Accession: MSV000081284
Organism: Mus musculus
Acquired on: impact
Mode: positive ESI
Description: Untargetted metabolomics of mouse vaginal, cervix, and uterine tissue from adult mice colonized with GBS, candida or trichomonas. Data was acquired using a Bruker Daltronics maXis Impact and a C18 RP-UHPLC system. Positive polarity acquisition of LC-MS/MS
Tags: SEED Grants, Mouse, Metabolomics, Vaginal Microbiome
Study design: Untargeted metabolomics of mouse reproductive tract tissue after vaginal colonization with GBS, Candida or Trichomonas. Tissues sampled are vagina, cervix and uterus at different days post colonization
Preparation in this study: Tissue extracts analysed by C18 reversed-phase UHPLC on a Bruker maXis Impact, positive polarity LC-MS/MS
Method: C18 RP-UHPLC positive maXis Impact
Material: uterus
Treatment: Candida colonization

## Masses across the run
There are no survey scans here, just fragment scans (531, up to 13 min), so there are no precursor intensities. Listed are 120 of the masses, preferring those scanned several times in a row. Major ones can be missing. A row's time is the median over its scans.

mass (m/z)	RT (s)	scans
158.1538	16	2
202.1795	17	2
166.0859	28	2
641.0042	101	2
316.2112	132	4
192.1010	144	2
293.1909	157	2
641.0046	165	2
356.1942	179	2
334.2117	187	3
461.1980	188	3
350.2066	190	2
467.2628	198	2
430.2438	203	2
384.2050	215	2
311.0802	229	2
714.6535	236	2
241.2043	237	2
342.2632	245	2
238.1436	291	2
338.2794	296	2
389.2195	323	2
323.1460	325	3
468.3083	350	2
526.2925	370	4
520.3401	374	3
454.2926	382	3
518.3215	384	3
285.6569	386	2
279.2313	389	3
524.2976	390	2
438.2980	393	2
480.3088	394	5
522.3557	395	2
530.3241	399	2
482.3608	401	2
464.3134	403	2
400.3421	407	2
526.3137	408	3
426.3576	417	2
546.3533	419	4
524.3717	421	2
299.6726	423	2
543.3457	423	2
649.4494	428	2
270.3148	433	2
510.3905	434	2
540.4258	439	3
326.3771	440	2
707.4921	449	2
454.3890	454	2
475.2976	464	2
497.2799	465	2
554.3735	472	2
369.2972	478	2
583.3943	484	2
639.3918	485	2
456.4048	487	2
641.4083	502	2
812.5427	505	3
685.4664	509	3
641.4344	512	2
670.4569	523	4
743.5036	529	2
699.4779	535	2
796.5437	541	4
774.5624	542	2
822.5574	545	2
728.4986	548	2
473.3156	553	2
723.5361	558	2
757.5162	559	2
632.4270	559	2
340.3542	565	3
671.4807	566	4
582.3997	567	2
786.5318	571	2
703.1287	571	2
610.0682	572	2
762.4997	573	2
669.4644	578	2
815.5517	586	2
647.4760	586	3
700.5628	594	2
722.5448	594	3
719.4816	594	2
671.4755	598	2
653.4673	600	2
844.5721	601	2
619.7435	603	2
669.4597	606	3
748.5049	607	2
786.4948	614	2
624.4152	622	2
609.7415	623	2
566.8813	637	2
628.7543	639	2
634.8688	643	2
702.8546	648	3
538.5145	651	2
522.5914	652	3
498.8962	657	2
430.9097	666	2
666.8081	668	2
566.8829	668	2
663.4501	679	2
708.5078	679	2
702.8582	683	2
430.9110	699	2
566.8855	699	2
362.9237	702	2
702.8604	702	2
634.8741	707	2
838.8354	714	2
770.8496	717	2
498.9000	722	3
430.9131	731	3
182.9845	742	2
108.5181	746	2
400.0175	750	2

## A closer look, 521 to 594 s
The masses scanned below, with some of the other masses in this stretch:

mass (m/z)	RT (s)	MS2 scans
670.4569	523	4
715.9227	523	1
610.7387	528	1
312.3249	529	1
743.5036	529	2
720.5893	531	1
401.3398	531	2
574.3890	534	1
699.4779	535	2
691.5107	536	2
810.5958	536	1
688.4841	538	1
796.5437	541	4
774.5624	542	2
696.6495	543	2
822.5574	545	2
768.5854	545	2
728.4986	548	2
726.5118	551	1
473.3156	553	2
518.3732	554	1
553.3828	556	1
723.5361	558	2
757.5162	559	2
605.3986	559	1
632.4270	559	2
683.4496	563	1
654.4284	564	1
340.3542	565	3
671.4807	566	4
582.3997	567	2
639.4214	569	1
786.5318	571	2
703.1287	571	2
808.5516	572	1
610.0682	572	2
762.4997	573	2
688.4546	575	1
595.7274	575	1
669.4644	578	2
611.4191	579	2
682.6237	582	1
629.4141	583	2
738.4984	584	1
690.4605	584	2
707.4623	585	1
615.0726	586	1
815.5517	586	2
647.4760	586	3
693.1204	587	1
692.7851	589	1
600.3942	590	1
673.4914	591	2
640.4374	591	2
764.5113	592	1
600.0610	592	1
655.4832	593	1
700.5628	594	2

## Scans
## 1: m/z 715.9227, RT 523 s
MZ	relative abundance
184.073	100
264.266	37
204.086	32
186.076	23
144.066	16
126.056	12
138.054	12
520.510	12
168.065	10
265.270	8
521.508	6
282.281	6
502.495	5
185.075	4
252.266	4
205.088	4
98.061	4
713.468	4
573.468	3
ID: By mass alone: 144.066 C6H10NO3+, 126.056 C6H8NO2+. No confident formula. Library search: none.

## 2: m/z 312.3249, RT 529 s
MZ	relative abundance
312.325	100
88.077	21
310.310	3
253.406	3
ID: The ion is C20H42NO+. A better scan would help confirm this.

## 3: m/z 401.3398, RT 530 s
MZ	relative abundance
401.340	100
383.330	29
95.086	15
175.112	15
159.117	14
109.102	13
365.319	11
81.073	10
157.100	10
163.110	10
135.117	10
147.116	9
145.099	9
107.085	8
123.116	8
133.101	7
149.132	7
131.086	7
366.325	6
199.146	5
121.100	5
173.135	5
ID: C27H45O2+; most likely C27H44O2 as [M+H]+. No structure assigned. Estimated probability 0.85. Class: Steroids and steroid derivatives. A better scan would help confirm this.
Peak formulas, by exact mass: m/z 401.340 C27H45O2+ (precursor); m/z 383.330 C27H43O+ (loss of H2O); m/z 365.319 C27H41+ (loss of 2 H2O); m/z 175.112 C12H15O+; m/z 159.117 C12H15+; m/z 149.132 C11H17+; m/z 147.116 C11H15+; m/z 135.117 C10H15+; m/z 133.101 C10H13+; m/z 131.086 C10H11+; m/z 123.116 C9H15+; m/z 109.102 C8H13+; m/z 107.085 C8H11+; m/z 95.086 C7H11+
Possible structures for C27H44O2 [M+H]+ (probability): 7-Oxocholesterol, CC(C)CCCC(C)C1CCC2C3C(=O)C=C4CC(O)CCC4(C)C3CCC12C, p=0.37; CC(C)CCCC(C)C1CCC2C3C=CC45OC4C(O)CCC5(C)C3CCC12C, p=0.06; alfacalcidol, C=C1C(=CC=C2CCCC3(C)C2CCC3C(C)CCCC(C)C)CC(O)CC1O, p=0.06; CC(C)CCCC(C)C1CCC2C3CC=C4CC(O)CC(=O)C4(C)C3CCC12C, p=0.05; CC(C)CCCC(C)C1CCC2C3C(=O)C=C4CCCC(O)C4(C)C3CCC12C, p=0.04; not listed, p=0.42

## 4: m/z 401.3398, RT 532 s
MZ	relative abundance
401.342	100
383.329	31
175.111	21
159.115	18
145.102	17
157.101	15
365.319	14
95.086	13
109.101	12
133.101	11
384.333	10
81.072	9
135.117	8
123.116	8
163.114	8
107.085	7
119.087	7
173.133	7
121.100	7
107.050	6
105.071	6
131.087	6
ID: The ion is C27H45O2+. A better scan would help confirm this.

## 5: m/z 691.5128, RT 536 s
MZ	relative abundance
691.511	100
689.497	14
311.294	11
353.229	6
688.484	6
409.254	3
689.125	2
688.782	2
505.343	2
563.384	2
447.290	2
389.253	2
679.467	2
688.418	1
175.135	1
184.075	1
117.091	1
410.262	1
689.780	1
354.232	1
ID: Tentative composition C39H72NaO8+. A better scan would help confirm this.

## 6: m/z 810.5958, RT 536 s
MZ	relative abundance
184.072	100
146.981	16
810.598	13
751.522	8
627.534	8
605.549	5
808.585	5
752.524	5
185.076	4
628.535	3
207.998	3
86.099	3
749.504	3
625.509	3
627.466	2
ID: Tentative composition C44H86NNaO8P+. This ion alone may not settle the call.

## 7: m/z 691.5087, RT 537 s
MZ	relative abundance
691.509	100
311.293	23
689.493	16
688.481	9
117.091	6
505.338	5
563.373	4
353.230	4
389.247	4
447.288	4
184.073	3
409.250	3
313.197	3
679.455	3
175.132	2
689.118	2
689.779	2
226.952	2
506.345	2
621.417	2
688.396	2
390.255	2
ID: Tentative composition C39H72NaO8+. A better scan would help confirm this.

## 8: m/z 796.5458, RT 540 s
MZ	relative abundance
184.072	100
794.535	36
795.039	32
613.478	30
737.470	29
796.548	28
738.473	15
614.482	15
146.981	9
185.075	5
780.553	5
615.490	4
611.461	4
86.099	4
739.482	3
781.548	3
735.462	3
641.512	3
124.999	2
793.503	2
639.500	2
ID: Tentative composition C42H80NNaO9P+.

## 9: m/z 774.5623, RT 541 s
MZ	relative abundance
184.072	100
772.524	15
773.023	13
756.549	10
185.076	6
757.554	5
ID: The ion is C42H81NO9P+. A better scan would help confirm this.

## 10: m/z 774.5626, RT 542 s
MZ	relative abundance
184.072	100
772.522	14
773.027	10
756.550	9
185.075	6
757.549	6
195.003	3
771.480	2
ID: The ion is C42H81NO9P+. A better scan would help confirm this.

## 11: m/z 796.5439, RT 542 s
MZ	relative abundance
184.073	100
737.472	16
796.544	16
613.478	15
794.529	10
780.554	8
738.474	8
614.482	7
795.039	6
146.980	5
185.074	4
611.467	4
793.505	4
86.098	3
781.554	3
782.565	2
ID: Tentative composition C42H80NNaO9P+. Estimated probability 0.64. Class: Glycerophospholipids.
Peak formulas, by exact mass: m/z 796.544 C42H80NNaO9P+ (precursor); m/z 737.472 C39H71NaO9P+ (loss of C3H9N); m/z 613.478 C37H66NaO5+ (loss of C5H14NO4P)

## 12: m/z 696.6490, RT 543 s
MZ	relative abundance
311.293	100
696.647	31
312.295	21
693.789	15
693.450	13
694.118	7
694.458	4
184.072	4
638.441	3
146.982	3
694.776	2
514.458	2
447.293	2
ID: Tentative composition C43H86NO5+. Estimated probability 0.61.
Peak formulas, by exact mass: m/z 696.647 C43H86NO5+ (precursor); m/z 311.293 C20H39O2+
Possible structures for C43H86NO5 [M]+ (probability): 2-hydroxyethyl-methyl-bis(2-octadecanoyloxyethyl)azanium, CCCCCCCCCCCCCCCCCC(=O)OCC[N+](C)(CCO)CCOC(=O)CCCCCCCCCCCCCCCCC, p=0.48; not listed, p=0.52

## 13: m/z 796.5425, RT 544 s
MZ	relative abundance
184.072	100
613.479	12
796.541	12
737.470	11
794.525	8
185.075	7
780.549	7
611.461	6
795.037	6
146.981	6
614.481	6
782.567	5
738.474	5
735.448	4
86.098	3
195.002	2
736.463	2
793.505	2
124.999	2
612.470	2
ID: Tentative composition C42H80NNaO9P+. This ion alone may not settle the call. Estimated probability 0.85.
Peak formulas, by exact mass: m/z 796.541 C42H80NNaO9P+ (precursor); m/z 611.461 C39H64O3P+; m/z 146.981 C2H5NaO4P+

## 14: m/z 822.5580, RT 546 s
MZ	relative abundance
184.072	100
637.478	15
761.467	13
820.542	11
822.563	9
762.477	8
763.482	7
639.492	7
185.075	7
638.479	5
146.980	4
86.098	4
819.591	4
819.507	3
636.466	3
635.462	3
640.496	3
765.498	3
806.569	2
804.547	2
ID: Tentative composition C44H82NNaO9P+. Estimated probability 0.89. Class: Glycerophospholipids. A better scan would help confirm this.
Peak formulas, by exact mass: m/z 822.563 C44H82NNaO9P+ (precursor); m/z 639.492 C41H68O3P+

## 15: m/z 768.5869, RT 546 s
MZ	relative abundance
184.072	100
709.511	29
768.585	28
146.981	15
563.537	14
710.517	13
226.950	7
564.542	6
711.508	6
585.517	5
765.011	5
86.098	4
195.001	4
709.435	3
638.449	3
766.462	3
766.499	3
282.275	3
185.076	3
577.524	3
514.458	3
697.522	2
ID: Tentative composition C44H83NO7P+. A better scan would help confirm this.

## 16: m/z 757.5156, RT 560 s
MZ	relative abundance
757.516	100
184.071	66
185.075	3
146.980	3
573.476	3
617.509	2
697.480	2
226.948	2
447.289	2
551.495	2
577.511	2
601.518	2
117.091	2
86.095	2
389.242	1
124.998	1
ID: Tentative composition C40H74N2O9P+. A better scan would help confirm this.

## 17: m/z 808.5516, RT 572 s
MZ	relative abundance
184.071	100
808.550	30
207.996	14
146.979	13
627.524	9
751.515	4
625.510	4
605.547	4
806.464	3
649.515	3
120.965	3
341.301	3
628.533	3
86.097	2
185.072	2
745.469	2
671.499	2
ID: Tentative composition C45H79NO9P+.

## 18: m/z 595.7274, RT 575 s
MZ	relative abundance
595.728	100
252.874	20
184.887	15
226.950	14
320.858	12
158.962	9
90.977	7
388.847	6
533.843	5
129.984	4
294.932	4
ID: Reads as inorganic or metal-containing ion. Estimated probability 0.80.

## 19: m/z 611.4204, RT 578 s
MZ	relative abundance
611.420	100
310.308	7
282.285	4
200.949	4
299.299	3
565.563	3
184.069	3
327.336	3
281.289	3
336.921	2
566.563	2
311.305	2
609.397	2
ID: Tentative composition C33H60N2O6P+. A better scan would help confirm this.

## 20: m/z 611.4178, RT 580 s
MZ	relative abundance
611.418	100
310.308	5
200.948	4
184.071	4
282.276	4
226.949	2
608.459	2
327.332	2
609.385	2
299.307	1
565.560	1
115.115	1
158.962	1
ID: Tentative composition C33H60N2O6P+. A better scan would help confirm this.

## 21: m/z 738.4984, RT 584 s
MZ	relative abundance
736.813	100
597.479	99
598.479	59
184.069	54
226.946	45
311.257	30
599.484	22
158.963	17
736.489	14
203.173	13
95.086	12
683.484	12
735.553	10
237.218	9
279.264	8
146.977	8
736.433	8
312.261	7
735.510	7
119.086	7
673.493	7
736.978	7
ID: Mass differences fit C2H8NO4P to 597.479. By mass alone: 119.086 C9H11+, 95.086 C7H11+. No confident formula. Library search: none.

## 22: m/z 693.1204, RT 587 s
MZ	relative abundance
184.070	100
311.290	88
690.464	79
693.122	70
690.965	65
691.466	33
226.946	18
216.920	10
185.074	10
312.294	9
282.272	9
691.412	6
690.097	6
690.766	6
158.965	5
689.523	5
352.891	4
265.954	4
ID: Reads as inorganic or metal-containing ion. A better scan would help confirm this. Estimated probability 0.78.

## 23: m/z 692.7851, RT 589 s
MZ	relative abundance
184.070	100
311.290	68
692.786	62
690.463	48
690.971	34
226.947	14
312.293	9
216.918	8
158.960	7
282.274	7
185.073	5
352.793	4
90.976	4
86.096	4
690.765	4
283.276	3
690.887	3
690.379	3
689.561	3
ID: Reads as inorganic or metal-containing ion. A better scan would help confirm this. Estimated probability 0.78.

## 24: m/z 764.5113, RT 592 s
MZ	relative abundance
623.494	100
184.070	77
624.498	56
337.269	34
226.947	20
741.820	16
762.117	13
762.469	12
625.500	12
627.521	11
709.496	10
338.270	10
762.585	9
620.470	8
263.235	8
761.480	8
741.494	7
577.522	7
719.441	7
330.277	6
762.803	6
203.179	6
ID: Mass differences fit C2H8NO4P to 623.494. No confident formula. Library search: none.

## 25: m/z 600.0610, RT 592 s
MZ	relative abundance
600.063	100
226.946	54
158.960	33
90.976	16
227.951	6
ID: Reads as inorganic or metal-containing ion. A better scan would help confirm this. Estimated probability 0.78.

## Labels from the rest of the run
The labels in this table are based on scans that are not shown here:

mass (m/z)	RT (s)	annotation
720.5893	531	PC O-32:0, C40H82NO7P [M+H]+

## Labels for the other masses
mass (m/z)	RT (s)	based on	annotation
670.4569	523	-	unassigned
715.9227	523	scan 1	unassigned
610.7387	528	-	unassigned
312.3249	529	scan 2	probably C20H42NO+
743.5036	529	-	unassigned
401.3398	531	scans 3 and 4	probably C27H44O2 [M+H]+
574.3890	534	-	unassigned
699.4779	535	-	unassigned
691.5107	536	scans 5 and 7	tentatively C39H72NaO8+
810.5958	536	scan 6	tentatively C44H86NNaO8P+
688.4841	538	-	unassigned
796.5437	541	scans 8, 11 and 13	tentatively C42H80NNaO9P+
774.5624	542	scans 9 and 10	probably C42H81NO9P+
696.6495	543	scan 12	tentatively C43H86NO5+
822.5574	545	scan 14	tentatively C44H82NNaO9P+
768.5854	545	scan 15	tentatively C44H83NO7P+
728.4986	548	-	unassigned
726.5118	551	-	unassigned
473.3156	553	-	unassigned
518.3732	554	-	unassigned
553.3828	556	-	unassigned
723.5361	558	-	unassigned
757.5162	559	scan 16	tentatively C40H74N2O9P+
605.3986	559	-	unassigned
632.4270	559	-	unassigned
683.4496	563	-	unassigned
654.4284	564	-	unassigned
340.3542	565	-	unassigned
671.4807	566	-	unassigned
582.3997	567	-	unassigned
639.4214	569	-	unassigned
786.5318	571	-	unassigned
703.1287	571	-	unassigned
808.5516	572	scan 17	tentatively C45H79NO9P+
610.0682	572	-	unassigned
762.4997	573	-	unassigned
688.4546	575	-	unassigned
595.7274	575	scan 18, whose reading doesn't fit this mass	unassigned
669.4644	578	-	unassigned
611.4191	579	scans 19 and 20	tentatively C33H60N2O6P+
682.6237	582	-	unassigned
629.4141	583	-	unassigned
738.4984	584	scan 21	unassigned
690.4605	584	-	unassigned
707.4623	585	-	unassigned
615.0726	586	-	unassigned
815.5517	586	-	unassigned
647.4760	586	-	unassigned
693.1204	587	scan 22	probably an inorganic or metal-containing ion
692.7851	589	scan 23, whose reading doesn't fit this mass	unassigned
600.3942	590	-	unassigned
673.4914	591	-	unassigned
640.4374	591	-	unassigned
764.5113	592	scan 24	unassigned
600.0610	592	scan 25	probably an inorganic or metal-containing ion
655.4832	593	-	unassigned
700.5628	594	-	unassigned